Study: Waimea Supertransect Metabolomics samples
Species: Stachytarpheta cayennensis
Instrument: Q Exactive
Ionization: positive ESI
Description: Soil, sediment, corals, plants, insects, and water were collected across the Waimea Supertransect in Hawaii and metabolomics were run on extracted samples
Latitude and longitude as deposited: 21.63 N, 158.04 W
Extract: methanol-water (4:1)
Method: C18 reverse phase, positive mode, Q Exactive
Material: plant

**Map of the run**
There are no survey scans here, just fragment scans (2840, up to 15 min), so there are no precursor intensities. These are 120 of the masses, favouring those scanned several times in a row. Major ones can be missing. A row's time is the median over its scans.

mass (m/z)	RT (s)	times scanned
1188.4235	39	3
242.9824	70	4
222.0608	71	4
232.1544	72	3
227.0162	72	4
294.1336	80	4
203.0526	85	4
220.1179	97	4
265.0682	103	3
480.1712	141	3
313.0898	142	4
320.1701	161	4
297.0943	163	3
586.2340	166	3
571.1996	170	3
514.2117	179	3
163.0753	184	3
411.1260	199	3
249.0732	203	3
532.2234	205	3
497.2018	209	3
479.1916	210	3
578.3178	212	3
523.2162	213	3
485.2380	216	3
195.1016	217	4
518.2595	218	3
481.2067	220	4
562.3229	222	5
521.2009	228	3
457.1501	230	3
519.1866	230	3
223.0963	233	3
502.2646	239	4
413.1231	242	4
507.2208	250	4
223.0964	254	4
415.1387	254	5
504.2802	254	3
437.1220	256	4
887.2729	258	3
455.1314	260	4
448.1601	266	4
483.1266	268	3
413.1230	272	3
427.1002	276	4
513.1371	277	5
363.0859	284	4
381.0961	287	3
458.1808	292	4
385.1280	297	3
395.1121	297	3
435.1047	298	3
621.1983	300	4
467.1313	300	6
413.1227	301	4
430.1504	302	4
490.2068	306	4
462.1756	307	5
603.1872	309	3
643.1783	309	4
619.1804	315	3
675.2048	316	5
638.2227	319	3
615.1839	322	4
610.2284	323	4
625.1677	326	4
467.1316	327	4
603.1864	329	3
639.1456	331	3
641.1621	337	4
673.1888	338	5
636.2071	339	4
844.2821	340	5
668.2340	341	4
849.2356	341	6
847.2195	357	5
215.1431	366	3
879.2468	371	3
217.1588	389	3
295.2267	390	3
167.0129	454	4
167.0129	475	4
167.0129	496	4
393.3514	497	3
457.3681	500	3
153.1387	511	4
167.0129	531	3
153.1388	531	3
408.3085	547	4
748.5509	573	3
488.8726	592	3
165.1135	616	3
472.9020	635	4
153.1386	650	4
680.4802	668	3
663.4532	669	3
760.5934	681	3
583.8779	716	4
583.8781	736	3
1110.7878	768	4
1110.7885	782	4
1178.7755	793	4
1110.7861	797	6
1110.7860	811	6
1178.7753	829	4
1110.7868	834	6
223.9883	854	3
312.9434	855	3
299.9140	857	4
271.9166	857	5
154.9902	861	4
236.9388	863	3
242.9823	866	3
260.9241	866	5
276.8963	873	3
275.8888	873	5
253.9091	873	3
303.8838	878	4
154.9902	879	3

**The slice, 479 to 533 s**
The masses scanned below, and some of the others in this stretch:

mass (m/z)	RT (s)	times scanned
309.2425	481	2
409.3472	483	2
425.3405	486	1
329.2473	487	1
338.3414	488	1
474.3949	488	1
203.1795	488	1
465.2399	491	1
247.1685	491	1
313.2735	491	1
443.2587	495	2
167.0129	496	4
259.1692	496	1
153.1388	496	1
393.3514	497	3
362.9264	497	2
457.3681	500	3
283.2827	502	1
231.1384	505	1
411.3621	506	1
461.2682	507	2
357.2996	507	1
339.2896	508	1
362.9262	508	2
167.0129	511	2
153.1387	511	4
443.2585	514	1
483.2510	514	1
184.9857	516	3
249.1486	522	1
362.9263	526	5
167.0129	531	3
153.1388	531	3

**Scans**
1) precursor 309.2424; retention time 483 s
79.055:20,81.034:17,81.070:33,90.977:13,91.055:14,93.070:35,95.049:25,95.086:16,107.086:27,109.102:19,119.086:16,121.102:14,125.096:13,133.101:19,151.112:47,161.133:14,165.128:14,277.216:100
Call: Probably FA 18:3;O methyl ester, C19H32O3, as [M+H]+.
Peak assignments:
  79.055 = C6H7+
  81.034 = C5H5O+
  81.070 = C6H9+
  91.055 = C7H7+
  93.070 = C7H9+
  95.049 = C6H7O+
  95.086 = C7H11+
  107.086 = C8H11+
  109.102 = C8H13+
  119.086 = C9H11+ loss of C10H22O3
  121.102 = C9H13+ loss of C10H20O3
  125.096 = C8H13O+ loss of C11H20O2
  133.101 = C10H13+ loss of C9H20O3
  151.112 = C10H15O+ loss of C9H18O2
  161.133 = C12H17+ loss of C7H16O3
  165.128 = C11H17O+ loss of C8H16O2
  277.216 = C18H29O2+ loss of CH4O

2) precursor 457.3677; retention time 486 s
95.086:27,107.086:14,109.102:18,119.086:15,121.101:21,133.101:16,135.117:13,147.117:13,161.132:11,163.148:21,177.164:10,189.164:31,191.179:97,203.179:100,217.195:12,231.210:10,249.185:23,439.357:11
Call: Ion C30H49O3+, likely [M+H]+ of C30H48O3; structure open. Class: Prenol lipids.
Peak assignments:
  95.086 = C7H11+
  107.086 = C8H11+
  109.102 = C8H13+
  119.086 = C9H11+
  121.101 = C9H13+
  133.101 = C10H13+
  135.117 = C10H15+
  147.117 = C11H15+
  161.132 = C12H17+
  163.148 = C12H19+
  177.164 = C13H21+
  189.164 = C14H21+
  191.179 = C14H23+
  203.179 = C15H23+
  217.195 = C16H25+
  231.210 = C17H27+
  249.185 = C16H25O2+
  439.357 = C30H47O2+ loss of H2O

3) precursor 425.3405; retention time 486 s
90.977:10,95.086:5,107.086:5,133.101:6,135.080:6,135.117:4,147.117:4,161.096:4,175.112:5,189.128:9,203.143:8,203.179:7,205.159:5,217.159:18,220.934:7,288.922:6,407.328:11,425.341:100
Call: Best ion formula, uncertain: C29H45O2+.
Peak assignments:
  95.086 = C7H11+
  107.086 = C8H11+
  133.101 = C10H13+
  135.080 = C9H11O+
  135.117 = C10H15+
  147.117 = C11H15+
  161.096 = C11H13O+
  175.112 = C12H15O+
  189.128 = C13H17O+
  203.143 = C14H19O+
  203.179 = C15H23+
  205.159 = C14H21O+
  217.159 = C15H21O+
  425.341 = C29H45O2+ precursor
Structure candidates for C29H44O2 [M+H]+, most likely first:
  0.08 CC1(C)CCC2=C(C1)C1=CCC3C4(C)CCC(O)C(C)(C)C4CCC3(C)C1(C)CC2=O
  0.07 CC1CC(=O)C2=C(C3=CCC4C5(C)CCC(O)C(C)(C)C5CCC4(C)C3(C)CC2)C1C
  0.05 CC1(C)CCC2=C(C1)C1=CC(=O)C3C4(C)CCC(O)C(C)(C)C4CCC3(C)C1(C)CC2
  0.80 something else

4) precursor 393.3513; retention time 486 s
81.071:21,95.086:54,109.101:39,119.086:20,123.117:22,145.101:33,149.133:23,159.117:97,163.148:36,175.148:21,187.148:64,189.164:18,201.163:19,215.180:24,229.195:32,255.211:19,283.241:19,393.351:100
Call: Composition C29H45+; not identified further.
Peak assignments:
  81.071 = C6H9+
  95.086 = C7H11+
  109.101 = C8H13+
  119.086 = C9H11+
  123.117 = C9H15+
  145.101 = C11H13+
  149.133 = C11H17+
  159.117 = C12H15+
  163.148 = C12H19+
  175.148 = C13H19+
  187.148 = C14H19+
  189.164 = C14H21+
  201.163 = C15H21+ loss of C14H24
  215.180 = C16H23+ loss of C13H22
  229.195 = C17H25+ loss of C12H20
  255.211 = C19H27+ loss of C10H18
  393.351 = C29H45+ precursor

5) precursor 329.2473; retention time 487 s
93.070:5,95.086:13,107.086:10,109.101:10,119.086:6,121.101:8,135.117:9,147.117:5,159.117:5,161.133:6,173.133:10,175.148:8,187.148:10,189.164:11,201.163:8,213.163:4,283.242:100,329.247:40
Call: Composition C22H33O2+; not identified further.
Peak assignments:
  93.070 = C7H9+
  95.086 = C7H11+
  107.086 = C8H11+
  109.101 = C8H13+
  119.086 = C9H11+
  121.101 = C9H13+
  135.117 = C10H15+ loss of C12H18O2
  147.117 = C11H15+ loss of C11H18O2
  159.117 = C12H15+ loss of C10H18O2
  161.133 = C12H17+ loss of C10H16O2
  173.133 = C13H17+ loss of C9H16O2
  175.148 = C13H19+ loss of C9H14O2
  187.148 = C14H19+ loss of C8H14O2
  189.164 = C14H21+ loss of C8H12O2
  201.163 = C15H21+ loss of C7H12O2
  213.163 = C16H21+ loss of C6H12O2
  283.242 = C21H31+ loss of CH2O2
  329.247 = C22H33O2+ precursor

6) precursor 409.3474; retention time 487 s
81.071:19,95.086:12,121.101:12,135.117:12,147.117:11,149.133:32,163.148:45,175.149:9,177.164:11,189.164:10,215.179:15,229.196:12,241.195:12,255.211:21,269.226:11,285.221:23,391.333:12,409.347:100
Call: Composition C29H45O+; not identified further.
Peak assignments:
  81.071 = C6H9+
  95.086 = C7H11+
  121.101 = C9H13+
  135.117 = C10H15+
  147.117 = C11H15+
  149.133 = C11H17+
  163.148 = C12H19+
  175.149 = C13H19+
  177.164 = C13H21+
  189.164 = C14H21+
  215.179 = C16H23+ loss of C13H22O
  229.196 = C17H25+ loss of C12H20O
  241.195 = C18H25+ loss of C11H20O
  255.211 = C19H27+ loss of C10H18O
  285.221 = C20H29O+ loss of C9H16
  409.347 = C29H45O+ precursor

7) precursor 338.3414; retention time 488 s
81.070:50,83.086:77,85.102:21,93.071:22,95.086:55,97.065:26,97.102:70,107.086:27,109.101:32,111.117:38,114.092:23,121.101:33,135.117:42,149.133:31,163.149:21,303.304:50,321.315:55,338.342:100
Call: Ion C22H44NO+, likely [M+H]+ of C22H43NO; structure open. Class: Fatty Acyls.
Peak assignments:
  81.070 = C6H9+
  83.086 = C6H11+
  85.102 = C6H13+
  93.071 = C7H9+
  95.086 = C7H11+
  97.065 = C6H9O+
  97.102 = C7H13+
  107.086 = C8H11+
  109.101 = C8H13+
  111.117 = C8H15+
  114.092 = C6H12NO+
  121.101 = C9H13+
  135.117 = C10H15+
  149.133 = C11H17+
  163.149 = C12H19+
  303.304 = C22H39+ loss of H2O + NH3
  338.342 = C22H44NO+ precursor

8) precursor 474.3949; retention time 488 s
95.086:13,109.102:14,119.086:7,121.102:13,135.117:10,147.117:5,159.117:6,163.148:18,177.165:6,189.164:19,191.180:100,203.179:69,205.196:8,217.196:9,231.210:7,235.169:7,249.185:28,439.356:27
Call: Tentatively Oleanolic acid, CC1(C)CCC2(C(=O)O)CCC3(C)C(=CCC4C5(C)CCC(O)C(C)(C)C5CCC43C)C2C1 or a related isomer (C30H48O3, [M+NH4]+).
Peak assignments:
  95.086 = C7H11+
  109.102 = C8H13+
  119.086 = C9H11+
  121.102 = C9H13+
  135.117 = C10H15+
  147.117 = C11H15+
  159.117 = C12H15+
  163.148 = C12H19+
  189.164 = C14H21+
  191.180 = C14H23+
  203.179 = C15H23+
  205.196 = C15H25+
  217.196 = C16H25+
  231.210 = C17H27+
  249.185 = C16H25O2+
  439.356 = C30H47O2+ loss of H2O + NH3
Structure candidates for C30H48O3 [M+NH4]+, most likely first:
  0.08 Oleanolic acid, CC1(C)CCC2(C(=O)O)CCC3(C)C(=CCC4C5(C)CCC(O)C(C)(C)C5CCC43C)C2C1
  0.07 Katonic acid, CC1(C(=O)O)CCC2(C)CCC3(C)C(=CCC4C5(C)CCC(O)C(C)(C)C5CCC43C)C2C1
  0.05 Ursolic acid, CC1CCC2(C(=O)O)CCC3(C)C(=CCC4C5(C)CCC(O)C(C)(C)C5CCC43C)C2C1C
  0.80 something else

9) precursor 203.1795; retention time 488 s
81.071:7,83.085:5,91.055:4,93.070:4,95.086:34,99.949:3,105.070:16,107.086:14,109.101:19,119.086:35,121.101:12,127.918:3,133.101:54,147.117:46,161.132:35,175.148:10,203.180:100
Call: Composition C15H23+; not identified further.
Peak assignments:
  81.071 = C6H9+ loss of C9H14
  83.085 = C6H11+ loss of C9H12
  91.055 = C7H7+ loss of C8H16
  93.070 = C7H9+ loss of C8H14
  95.086 = C7H11+ loss of C8H12
  105.070 = C8H9+ loss of C7H14
  107.086 = C8H11+ loss of C7H12
  109.101 = C8H13+ loss of C7H10
  119.086 = C9H11+ loss of C6H12
  121.101 = C9H13+ loss of C6H10
  133.101 = C10H13+ loss of C5H10
  147.117 = C11H15+ loss of C4H8
  161.132 = C12H17+ loss of C3H6
  175.148 = C13H19+ loss of C2H4
  203.180 = C15H23+ precursor

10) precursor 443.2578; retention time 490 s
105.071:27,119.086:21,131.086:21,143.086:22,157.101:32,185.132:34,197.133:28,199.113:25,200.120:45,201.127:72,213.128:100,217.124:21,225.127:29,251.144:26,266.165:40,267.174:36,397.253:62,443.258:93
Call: Composition C30H35O3+; not identified further.
Peak assignments:
  105.071 = C8H9+
  119.086 = C9H11+
  131.086 = C10H11+
  143.086 = C11H11+
  157.101 = C12H13+
  185.132 = C14H17+
  197.133 = C15H17+
  199.113 = C14H15O+
  200.120 = C14H16O+•
  201.127 = C14H17O+
  213.128 = C15H17O+
  217.124 = C14H17O2+
  225.127 = C16H17O+
  251.144 = C18H19O+ loss of C12H16O2
  267.174 = C19H23O+ loss of C11H12O2
  397.253 = C29H33O+ loss of CH2O2
  443.258 = C30H35O3+ precursor
Structure candidates for C30H34O3 [M+H]+, most likely first:
  0.09 Cc1cc2c(C)c(-c3oc4c(c3C)C(O)C3(C)C(=CC=CC3C)C4)oc2c2c1CCCC2C (in silico)
  0.03 Cc1c(Cc2c3c(cc4occ(C)c24)CCCC3C)oc2c1C(O)C1(C)C(=CC=CC1C)C2 (in silico)
  0.88 something else

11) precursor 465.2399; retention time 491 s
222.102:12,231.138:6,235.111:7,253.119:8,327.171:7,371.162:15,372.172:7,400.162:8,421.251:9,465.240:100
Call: Composition C30H34NaO3+; not identified further. Another ion of the same compound would help confirm this.
Peak assignments:
  222.102 = C14H15NaO+•
  231.138 = C15H19O2+
  253.119 = C15H18NaO2+
  371.162 = C23H24NaO3+ loss of C7H10
  372.172 = C25H24O3+•
  421.251 = C29H34NaO+ loss of CO2
  465.240 = C30H34NaO3+ precursor

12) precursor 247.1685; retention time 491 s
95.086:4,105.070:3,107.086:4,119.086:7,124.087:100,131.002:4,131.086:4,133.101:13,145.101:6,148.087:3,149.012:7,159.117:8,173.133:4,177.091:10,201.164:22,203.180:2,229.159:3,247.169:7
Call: Best ion formula, uncertain: C16H23O2+. This scan alone may not settle the call.

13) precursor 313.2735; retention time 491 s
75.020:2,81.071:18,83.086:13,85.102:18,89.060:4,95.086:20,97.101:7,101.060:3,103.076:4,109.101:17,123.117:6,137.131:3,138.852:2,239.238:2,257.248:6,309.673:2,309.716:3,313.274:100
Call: Composition C19H37O3+; not identified further.
Peak assignments:
  81.071 = C6H9+
  83.086 = C6H11+
  85.102 = C6H13+
  95.086 = C7H11+
  97.101 = C7H13+
  101.060 = C5H9O2+
  103.076 = C5H11O2+
  109.101 = C8H13+
  123.117 = C9H15+ loss of C10H22O3
  239.238 = C16H31O+ loss of C3H6O2
  257.248 = C16H33O2+ loss of C3H4O
  313.274 = C19H37O3+ precursor

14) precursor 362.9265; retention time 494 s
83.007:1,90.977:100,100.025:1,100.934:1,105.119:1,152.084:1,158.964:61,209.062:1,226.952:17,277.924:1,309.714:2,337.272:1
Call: Reads as salt cluster ion.

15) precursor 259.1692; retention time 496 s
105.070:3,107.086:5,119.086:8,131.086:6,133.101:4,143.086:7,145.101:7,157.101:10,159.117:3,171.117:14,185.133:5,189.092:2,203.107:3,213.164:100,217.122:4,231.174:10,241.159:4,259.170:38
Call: Composition C17H23O2+; not identified further.
Peak assignments:
  107.086 = C8H11+ loss of C9H12O2
  119.086 = C9H11+ loss of C8H12O2
  131.086 = C10H11+ loss of C7H12O2
  143.086 = C11H11+ loss of C6H12O2
  145.101 = C11H13+ loss of C6H10O2
  157.101 = C12H13+ loss of C5H10O2
  171.117 = C13H15+ loss of C4H8O2
  185.133 = C14H17+ loss of C3H6O2
  213.164 = C16H21+ loss of CH2O2
  259.170 = C17H23O2+ precursor

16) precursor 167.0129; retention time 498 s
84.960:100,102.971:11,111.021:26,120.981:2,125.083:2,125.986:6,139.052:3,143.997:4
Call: Reads as inorganic or metal-containing ion.

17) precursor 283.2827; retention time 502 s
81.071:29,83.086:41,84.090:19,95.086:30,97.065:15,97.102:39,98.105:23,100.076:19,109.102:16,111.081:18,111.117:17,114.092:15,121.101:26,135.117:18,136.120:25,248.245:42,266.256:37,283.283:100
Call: Composition C18H36NO+; not identified further. Class: Fatty Acyls. What was isolated is the M+1 isotope of that ion.

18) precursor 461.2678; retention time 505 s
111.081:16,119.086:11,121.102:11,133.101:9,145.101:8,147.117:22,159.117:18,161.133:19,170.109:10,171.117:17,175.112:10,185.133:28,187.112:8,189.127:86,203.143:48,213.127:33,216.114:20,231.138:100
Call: Best ion formula, uncertain: C30H37O4+.
Peak assignments:
  111.081 = C7H11O+
  119.086 = C9H11+
  121.102 = C9H13+
  133.101 = C10H13+
  145.101 = C11H13+
  147.117 = C11H15+
  159.117 = C12H15+
  161.133 = C12H17+
  171.117 = C13H15+
  175.112 = C12H15O+
  185.133 = C14H17+
  187.112 = C13H15O+
  189.127 = C13H17O+
  203.143 = C14H19O+
  213.127 = C15H17O+
  216.114 = C14H16O2+•
  231.138 = C15H19O2+

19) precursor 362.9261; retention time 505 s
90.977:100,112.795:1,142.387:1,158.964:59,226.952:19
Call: Reads as salt cluster ion.

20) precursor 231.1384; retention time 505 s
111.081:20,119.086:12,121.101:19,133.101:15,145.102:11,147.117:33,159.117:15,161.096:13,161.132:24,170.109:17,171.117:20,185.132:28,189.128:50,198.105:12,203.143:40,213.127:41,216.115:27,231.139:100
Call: Composition C15H19O2+; not identified further.
Peak assignments:
  111.081 = C7H11O+ loss of C8H8O
  119.086 = C9H11+ loss of C6H8O2
  121.101 = C9H13+ loss of C6H6O2
  133.101 = C10H13+ loss of C5H6O2
  145.102 = C11H13+ loss of C4H6O2
  147.117 = C11H15+ loss of C4H4O2
  159.117 = C12H15+ loss of C3H4O2
  161.096 = C11H13O+ loss of C4H6O
  161.132 = C12H17+ loss of C3H2O2
  170.109 = C13H14+•
  171.117 = C13H15+ loss of C2H4O2
  185.132 = C14H17+ loss of CH2O2
  189.128 = C13H17O+ loss of C2H2O
  198.105 = C14H14O+•
  203.143 = C14H19O+ loss of CO
  213.127 = C15H17O+ loss of H2O
  216.115 = C14H16O2+•
  231.139 = C15H19O2+ precursor

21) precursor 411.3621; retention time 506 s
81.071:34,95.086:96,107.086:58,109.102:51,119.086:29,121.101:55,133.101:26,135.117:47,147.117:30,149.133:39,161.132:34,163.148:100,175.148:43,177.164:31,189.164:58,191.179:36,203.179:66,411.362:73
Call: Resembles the [M+H-H2O]+ spectrum of Katonic acid methyl ester (COC(=O)C1(C)CCC2(C)CCC3(C)C(=CCC4C5(C)CCC(O)C(C)(C)C5CCC43C)C2C1, m/z 453.3727); the precursor differs by -C2H2O. Ion formula C29H47O+. Treat the relationship as a lead only.
Peak assignments:
  81.071 = C6H9+
  95.086 = C7H11+
  107.086 = C8H11+
  109.102 = C8H13+
  119.086 = C9H11+
  121.101 = C9H13+
  133.101 = C10H13+
  135.117 = C10H15+
  147.117 = C11H15+
  149.133 = C11H17+
  161.132 = C12H17+
  163.148 = C12H19+
  175.148 = C13H19+
  177.164 = C13H21+
  189.164 = C14H21+
  191.179 = C14H23+
  203.179 = C15H23+
  411.362 = C29H47O+ precursor

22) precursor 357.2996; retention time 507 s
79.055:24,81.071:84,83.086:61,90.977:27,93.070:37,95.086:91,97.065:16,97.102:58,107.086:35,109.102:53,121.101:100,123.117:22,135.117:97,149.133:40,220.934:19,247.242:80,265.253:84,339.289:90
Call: MG 18:1, C21H40O4, [M+H]+ (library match).
Peak assignments:
  81.071 = C6H9+
  83.086 = C6H11+
  93.070 = C7H9+
  95.086 = C7H11+
  97.065 = C6H9O+
  97.102 = C7H13+
  107.086 = C8H11+
  109.102 = C8H13+
  121.101 = C9H13+
  123.117 = C9H15+
  135.117 = C10H15+
  149.133 = C11H17+
  247.242 = C18H31+
  265.253 = C18H33O+ loss of C3H8O3
  339.289 = C21H39O3+ loss of H2O

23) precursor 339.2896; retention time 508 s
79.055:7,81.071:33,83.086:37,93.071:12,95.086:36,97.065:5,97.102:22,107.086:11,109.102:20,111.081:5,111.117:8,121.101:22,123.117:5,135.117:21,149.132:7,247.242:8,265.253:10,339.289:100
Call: Elutes with scan 22, and the two masses fit one molecule, C21H40O4, as [M+H]+ there and [M+H-H2O]+ here. That would make the ion C21H39O3+.
Peak assignments:
  79.055 = C6H7+
  81.071 = C6H9+
  83.086 = C6H11+
  93.071 = C7H9+
  95.086 = C7H11+
  97.065 = C6H9O+
  97.102 = C7H13+
  107.086 = C8H11+
  109.102 = C8H13+
  111.081 = C7H11O+
  111.117 = C8H15+
  121.101 = C9H13+
  123.117 = C9H15+
  135.117 = C10H15+
  149.132 = C11H17+ loss of C10H22O3
  247.242 = C18H31+ loss of C3H8O3
  265.253 = C18H33O+ loss of C3H6O2
  339.289 = C21H39O3+ precursor

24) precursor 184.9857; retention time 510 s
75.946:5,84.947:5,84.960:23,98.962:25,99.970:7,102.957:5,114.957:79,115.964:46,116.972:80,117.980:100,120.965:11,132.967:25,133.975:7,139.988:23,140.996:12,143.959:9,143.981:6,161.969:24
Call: Reads as inorganic or metal-containing ion.

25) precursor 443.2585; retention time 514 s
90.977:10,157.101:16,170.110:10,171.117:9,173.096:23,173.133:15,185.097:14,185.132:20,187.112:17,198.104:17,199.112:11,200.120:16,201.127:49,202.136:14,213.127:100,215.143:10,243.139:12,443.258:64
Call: Formula candidates: C30H35O3+ 0.90. Under C30H35O3+: assigned ions: 243.139 C16H19O2+, 215.143 C15H19O+, 213.127 C15H17O+, 201.127 C14H17O+, 199.112 C14H15O+, 187.112 C13H15O+, 185.132 C14H17+, 185.097 C13H13O+, 173.133 C13H17+, 173.096 C12H13O+, 171.117 C13H15+, 157.101 C12H13+.

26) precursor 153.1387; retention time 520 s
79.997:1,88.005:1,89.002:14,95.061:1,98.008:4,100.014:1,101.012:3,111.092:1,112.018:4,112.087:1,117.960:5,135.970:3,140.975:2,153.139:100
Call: Best ion formula, uncertain: C9H17N2+. This spectrum alone may not be enough to confirm it.

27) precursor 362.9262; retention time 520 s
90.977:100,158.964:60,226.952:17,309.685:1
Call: Reads as salt cluster ion.

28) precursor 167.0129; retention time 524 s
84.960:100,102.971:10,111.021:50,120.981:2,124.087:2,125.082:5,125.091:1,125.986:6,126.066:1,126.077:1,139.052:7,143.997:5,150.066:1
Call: Probably not a sample metabolite as such: calcium adduct ion, CaC5H7N2O2+.

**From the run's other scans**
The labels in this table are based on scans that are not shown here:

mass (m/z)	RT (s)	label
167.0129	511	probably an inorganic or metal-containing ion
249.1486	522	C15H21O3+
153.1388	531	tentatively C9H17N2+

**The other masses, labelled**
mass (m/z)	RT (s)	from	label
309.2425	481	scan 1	likely FA 18:3;O methyl ester, C19H32O3 [M+H]+
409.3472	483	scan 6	C29H45O+
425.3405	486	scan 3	tentatively C29H45O2+
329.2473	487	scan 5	C22H33O2+
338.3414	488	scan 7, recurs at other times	probably C22H43NO [M+H]+ (perhaps background, or a peak's tail)
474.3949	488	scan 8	tentatively Oleanolic acid or an isomer, C30H48O3 [M+NH4]+
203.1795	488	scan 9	C15H23+
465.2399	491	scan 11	probably C30H34NaO3+
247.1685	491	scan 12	tentatively C16H23O2+
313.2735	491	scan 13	C19H37O3+
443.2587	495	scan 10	C30H35O3+
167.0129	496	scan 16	probably an inorganic or metal-containing ion
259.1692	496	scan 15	C17H23O2+
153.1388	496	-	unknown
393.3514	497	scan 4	C29H45+
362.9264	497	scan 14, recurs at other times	probably a salt cluster ion (perhaps background, or a peak's tail)
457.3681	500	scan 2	probably C30H48O3 [M+H]+
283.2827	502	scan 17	perhaps an isotope peak of C18H36NO+
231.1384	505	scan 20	C15H19O2+
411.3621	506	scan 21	C29H47O+
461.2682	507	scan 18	tentatively C30H37O4+
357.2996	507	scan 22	putatively MG 18:1, C21H40O4 [M+H]+
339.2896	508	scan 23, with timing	probably [M+H-H2O]+ of the molecule that gives 357.2996 (putatively MG 18:1)
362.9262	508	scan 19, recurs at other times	probably a salt cluster ion (perhaps background, or a peak's tail)
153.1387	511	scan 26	tentatively C9H17N2+
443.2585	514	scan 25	unknown
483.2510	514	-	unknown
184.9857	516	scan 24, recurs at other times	probably an inorganic or metal-containing ion (perhaps background, or a peak's tail)
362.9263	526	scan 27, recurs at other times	probably a salt cluster ion (perhaps background, or a peak's tail)
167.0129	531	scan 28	probably a calcium adduct ion

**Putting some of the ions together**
- At 507 s, 2 masses probably come from one molecule, putatively MG 18:1 (C21H40O4): 357.2996 [M+H]+ and 339.2896 [M+H-H2O]+.